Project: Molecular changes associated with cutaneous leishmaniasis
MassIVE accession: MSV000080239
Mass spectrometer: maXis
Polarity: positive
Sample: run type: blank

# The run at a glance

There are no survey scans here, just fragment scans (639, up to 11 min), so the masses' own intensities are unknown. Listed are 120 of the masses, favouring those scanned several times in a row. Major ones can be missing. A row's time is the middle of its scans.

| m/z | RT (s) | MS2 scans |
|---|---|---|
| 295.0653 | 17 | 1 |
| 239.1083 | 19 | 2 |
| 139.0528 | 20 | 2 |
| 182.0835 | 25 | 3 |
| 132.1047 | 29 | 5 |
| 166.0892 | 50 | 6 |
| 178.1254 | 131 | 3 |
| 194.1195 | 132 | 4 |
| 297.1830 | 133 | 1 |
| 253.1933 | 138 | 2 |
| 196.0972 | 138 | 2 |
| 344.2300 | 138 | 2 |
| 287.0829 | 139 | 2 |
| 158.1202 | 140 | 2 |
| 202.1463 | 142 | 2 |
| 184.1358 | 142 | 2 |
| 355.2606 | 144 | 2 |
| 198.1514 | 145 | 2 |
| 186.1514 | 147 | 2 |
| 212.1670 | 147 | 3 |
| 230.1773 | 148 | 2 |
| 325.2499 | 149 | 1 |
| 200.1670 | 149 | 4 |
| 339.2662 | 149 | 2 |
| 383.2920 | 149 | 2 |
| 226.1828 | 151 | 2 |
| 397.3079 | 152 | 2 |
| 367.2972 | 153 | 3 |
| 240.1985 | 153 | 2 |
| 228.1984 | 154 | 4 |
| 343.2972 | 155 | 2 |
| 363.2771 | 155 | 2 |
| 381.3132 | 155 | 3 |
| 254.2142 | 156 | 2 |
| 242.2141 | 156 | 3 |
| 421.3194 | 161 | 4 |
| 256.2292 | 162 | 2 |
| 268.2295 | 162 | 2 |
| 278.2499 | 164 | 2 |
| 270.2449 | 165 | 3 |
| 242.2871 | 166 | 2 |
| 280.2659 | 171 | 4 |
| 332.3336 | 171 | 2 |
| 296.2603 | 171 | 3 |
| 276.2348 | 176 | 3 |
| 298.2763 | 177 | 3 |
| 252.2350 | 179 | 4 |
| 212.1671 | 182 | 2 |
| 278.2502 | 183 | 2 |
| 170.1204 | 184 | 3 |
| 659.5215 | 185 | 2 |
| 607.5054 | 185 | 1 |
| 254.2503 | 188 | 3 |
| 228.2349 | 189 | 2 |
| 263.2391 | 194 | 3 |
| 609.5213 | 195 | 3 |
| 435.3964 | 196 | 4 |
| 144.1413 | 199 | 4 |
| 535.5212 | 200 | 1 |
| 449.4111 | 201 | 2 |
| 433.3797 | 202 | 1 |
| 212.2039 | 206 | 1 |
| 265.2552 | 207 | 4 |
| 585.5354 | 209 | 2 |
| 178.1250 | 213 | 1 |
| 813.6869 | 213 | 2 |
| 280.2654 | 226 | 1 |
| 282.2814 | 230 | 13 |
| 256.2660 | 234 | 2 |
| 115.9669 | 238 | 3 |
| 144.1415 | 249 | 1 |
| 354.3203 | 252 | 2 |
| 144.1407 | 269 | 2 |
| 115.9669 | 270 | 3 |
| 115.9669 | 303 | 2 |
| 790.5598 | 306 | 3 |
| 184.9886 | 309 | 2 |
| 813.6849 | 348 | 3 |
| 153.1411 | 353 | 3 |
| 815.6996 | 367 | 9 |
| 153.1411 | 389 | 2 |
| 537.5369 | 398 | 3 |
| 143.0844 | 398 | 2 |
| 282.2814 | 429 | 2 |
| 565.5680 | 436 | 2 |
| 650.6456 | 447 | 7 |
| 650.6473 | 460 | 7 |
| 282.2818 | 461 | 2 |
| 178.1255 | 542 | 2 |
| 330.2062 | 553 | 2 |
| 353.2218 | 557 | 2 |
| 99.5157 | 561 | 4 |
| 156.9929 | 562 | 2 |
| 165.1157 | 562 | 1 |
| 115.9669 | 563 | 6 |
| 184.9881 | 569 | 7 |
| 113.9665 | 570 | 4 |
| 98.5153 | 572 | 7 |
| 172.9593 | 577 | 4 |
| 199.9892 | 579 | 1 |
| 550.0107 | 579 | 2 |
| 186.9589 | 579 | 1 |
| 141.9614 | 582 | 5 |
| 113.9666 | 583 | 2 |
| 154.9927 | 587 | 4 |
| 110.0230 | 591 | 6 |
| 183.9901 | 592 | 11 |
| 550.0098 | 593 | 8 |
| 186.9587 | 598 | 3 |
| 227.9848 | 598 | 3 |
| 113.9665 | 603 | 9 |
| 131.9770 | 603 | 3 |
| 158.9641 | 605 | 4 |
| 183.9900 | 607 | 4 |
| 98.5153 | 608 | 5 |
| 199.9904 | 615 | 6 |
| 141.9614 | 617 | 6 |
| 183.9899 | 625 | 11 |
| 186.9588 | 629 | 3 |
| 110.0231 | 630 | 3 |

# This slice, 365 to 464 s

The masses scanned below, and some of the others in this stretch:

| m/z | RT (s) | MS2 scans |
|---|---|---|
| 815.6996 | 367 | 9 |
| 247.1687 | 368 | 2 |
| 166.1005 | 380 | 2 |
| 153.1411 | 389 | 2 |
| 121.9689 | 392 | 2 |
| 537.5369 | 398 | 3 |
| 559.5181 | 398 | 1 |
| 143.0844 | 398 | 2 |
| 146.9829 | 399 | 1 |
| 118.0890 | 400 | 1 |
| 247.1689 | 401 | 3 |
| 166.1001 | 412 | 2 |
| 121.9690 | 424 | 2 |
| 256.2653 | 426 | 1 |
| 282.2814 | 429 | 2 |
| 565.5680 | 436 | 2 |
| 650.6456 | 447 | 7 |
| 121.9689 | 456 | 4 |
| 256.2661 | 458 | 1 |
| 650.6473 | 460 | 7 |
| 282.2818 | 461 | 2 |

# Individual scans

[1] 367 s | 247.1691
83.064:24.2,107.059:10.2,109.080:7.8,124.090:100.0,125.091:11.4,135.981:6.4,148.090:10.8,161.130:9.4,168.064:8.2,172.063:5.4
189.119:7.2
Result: Best ion formula, uncertain: C12H19N6+. This scan alone may not settle the call. Much of the strong signal is not assigned to this ion.

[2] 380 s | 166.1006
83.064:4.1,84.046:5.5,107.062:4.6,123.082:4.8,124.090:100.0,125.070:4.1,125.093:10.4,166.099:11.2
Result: Neutral losses: C2H2O to 124.090. No confident formula. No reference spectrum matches.

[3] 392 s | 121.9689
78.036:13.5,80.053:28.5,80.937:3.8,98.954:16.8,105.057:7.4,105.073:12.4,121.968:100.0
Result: Likely inorganic or metal-containing ion. This scan alone may not settle the call.

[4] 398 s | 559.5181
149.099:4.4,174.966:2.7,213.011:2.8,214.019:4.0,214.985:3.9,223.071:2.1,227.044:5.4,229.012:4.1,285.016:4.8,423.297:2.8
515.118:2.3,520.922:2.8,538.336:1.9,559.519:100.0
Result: The ion is C34H68N2NaO2+. Another ion of the same compound would help confirm this.

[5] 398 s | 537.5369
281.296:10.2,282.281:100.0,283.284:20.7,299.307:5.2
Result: Tentatively N-[2-(hexadecanoylamino)ethyl]hexadecanamide, CCCCCCCCCCCCCCCC(=O)NCCNC(=O)CCCCCCCCCCCCCCC or a related isomer (C34H68N2O2, [M+H]+).
Assigned peaks: m/z 299.307 C18H39N2O+; m/z 282.281 C18H36NO+; m/z 281.296 C18H37N2+

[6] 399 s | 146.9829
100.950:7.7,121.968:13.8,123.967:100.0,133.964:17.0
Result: Likely inorganic or metal-containing ion.

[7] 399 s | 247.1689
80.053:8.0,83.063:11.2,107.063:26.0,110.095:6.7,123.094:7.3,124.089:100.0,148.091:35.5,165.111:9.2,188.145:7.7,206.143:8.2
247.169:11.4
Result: Best ion formula, uncertain: C12H19N6+. This scan alone may not settle the call.
Assigned peaks: m/z 247.169 precursor; m/z 124.089 C6H10N3+; m/z 123.094 C7H11N2+; m/z 110.095 C7H12N+

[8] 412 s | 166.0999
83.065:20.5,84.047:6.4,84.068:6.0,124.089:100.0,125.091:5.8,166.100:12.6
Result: Likely formula C8H11N3O ([M+H]+, ion C8H12N3O+).

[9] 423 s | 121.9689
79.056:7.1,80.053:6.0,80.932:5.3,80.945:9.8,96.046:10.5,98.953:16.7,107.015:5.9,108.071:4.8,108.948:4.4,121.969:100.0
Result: Likely inorganic or metal-containing ion.

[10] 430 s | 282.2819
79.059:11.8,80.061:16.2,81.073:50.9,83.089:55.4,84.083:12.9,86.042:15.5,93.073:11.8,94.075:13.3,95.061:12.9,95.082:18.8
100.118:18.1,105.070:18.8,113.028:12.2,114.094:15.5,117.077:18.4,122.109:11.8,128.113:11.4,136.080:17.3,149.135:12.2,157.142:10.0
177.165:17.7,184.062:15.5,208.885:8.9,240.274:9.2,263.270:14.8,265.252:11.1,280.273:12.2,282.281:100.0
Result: Best ion formula, uncertain: C18H36NO+. This scan alone may not settle the call. Much of the strong signal is not assigned to this ion.

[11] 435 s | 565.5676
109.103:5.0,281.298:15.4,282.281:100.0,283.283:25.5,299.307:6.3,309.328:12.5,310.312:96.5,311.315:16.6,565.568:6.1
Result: [M+H]+ of C36H72N2O2; probably N-[2-(hexadecanoylamino)ethyl]octadecanamide, CCCCCCCCCCCCCCCCCC(=O)NCCNC(=O)CCCCCCCCCCCCCCC or a near isomer.
Assigned peaks: m/z 565.568 precursor; m/z 310.312 C20H40NO+; m/z 309.328 C20H41N2+; m/z 299.307 C18H39N2O+; m/z 282.281 C18H36NO+; m/z 281.298 C18H37N2+; m/z 109.103 C8H13+

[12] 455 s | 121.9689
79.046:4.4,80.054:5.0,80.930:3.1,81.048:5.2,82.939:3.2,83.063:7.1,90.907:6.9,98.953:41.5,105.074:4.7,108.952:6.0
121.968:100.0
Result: Likely inorganic or metal-containing ion.

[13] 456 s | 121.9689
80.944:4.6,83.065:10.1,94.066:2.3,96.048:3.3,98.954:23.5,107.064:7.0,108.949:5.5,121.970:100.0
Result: Likely inorganic or metal-containing ion.

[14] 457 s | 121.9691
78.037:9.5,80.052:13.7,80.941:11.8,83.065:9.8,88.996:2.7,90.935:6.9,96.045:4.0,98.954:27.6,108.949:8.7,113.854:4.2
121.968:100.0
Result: Likely inorganic or metal-containing ion.

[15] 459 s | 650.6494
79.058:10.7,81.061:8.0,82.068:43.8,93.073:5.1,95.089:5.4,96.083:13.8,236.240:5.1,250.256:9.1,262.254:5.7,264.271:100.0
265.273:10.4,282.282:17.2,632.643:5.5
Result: Likely the lipid Cer 42:1;O2 (C42H83NO3, [M+H]+).
Assigned peaks: m/z 282.282 C18H36NO+; m/z 264.271 C18H34N+; m/z 262.254 C18H32N+; m/z 250.256 C17H32N+; m/z 236.240 C16H30N+

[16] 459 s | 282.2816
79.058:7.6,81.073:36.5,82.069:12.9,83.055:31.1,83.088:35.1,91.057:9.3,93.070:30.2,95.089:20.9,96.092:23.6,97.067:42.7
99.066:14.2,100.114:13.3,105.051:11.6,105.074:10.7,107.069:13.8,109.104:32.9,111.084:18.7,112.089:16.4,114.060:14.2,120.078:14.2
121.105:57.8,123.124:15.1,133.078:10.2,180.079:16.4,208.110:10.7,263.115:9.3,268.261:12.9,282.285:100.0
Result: No confident formula. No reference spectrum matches.

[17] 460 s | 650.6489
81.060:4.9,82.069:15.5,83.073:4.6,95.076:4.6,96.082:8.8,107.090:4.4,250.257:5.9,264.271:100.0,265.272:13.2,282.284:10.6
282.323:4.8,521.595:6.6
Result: Likely the lipid Cer 42:1;O2 (C42H83NO3, [M+H]+).
Assigned peaks: m/z 264.271 C18H34N+; m/z 96.082 C6H10N+

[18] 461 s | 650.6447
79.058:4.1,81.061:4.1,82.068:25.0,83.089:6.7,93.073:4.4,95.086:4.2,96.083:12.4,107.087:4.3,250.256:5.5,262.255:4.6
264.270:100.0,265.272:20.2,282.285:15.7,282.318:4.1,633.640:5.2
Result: Likely the lipid Cer 42:1;O2 (C42H83NO3, [M+H]+).
Assigned peaks: m/z 282.318 C19H40N+; m/z 264.270 C18H34N+; m/z 262.255 C18H32N+; m/z 250.256 C17H32N+; m/z 107.087 C8H11+; m/z 95.086 C7H11+

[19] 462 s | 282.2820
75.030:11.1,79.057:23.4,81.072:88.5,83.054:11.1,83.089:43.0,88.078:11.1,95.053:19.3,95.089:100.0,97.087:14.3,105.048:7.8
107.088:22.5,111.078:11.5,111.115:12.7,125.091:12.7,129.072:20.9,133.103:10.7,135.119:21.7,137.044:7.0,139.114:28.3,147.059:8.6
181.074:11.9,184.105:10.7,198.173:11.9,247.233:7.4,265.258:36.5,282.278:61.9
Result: Best ion formula, uncertain: C18H36NO+. Possibly formed in the source. Much of the strong signal is not assigned to this ion.

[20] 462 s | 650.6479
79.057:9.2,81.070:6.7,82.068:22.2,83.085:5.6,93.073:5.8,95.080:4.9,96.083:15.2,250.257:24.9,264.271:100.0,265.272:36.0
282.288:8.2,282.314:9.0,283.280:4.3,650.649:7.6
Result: Likely the lipid Cer 42:1;O2 (C42H83NO3, [M+H]+).
Assigned peaks: m/z 650.649 precursor; m/z 282.314 C19H40N+; m/z 264.271 C18H34N+; m/z 83.085 C6H11+; m/z 81.070 C6H9+

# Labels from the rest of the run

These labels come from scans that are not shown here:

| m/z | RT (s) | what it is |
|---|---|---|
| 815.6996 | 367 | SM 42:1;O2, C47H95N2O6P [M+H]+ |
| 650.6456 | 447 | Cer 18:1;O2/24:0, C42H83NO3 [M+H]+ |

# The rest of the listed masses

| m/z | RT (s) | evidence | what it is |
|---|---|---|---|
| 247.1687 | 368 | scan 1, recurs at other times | tentatively C12H19N6+ (the spectrum may be mixed) (perhaps background, or a peak's tail) |
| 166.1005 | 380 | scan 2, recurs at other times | not assigned (perhaps background, or a peak's tail) |
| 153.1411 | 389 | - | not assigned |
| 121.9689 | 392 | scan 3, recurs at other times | probably an inorganic or metal-containing ion (perhaps background, or a peak's tail) |
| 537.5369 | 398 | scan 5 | tentatively N-[2-(hexadecanoylamino)ethyl]hexadecanamide or an isomer, C34H68N2O2 [M+H]+, usually a lab contaminant |
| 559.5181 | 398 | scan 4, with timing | probably [M+Na]+ of the molecule that gives 537.5369 (tentatively N-[2-(hexadecanoylamino)ethyl]hexadecanamide or an isomer), usually a lab contaminant |
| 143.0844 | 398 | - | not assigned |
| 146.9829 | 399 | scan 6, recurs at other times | probably an inorganic or metal-containing ion (perhaps background, or a peak's tail) |
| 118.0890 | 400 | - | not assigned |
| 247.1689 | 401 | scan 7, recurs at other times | tentatively C12H19N6+ (perhaps background, or a peak's tail) |
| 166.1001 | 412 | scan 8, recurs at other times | probably C8H11N3O [M+H]+ (perhaps background, or a peak's tail) |
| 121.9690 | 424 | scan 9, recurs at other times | probably an inorganic or metal-containing ion (perhaps background, or a peak's tail) |
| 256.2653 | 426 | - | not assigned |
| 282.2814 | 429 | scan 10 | tentatively C18H36NO+ (the spectrum may be mixed) |
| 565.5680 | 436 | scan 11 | likely N-[2-(hexadecanoylamino)ethyl]octadecanamide or an isomer, C36H72N2O2 [M+H]+, usually a lab contaminant |
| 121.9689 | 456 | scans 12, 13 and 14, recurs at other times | probably an inorganic or metal-containing ion (perhaps background, or a peak's tail) |
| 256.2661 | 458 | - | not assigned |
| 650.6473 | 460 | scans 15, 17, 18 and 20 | likely Cer 42:1;O2, C42H83NO3 [M+H]+ |
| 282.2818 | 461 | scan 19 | tentatively C18H36NO+ (the spectrum may be mixed) |

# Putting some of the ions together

- At 398 s, 2 masses probably come from one molecule, tentatively N-[2-(hexadecanoylamino)ethyl]hexadecanamide or an isomer (C34H68N2O2), usually a lab contaminant: 537.5369 [M+H]+ and 559.5181 [M+Na]+.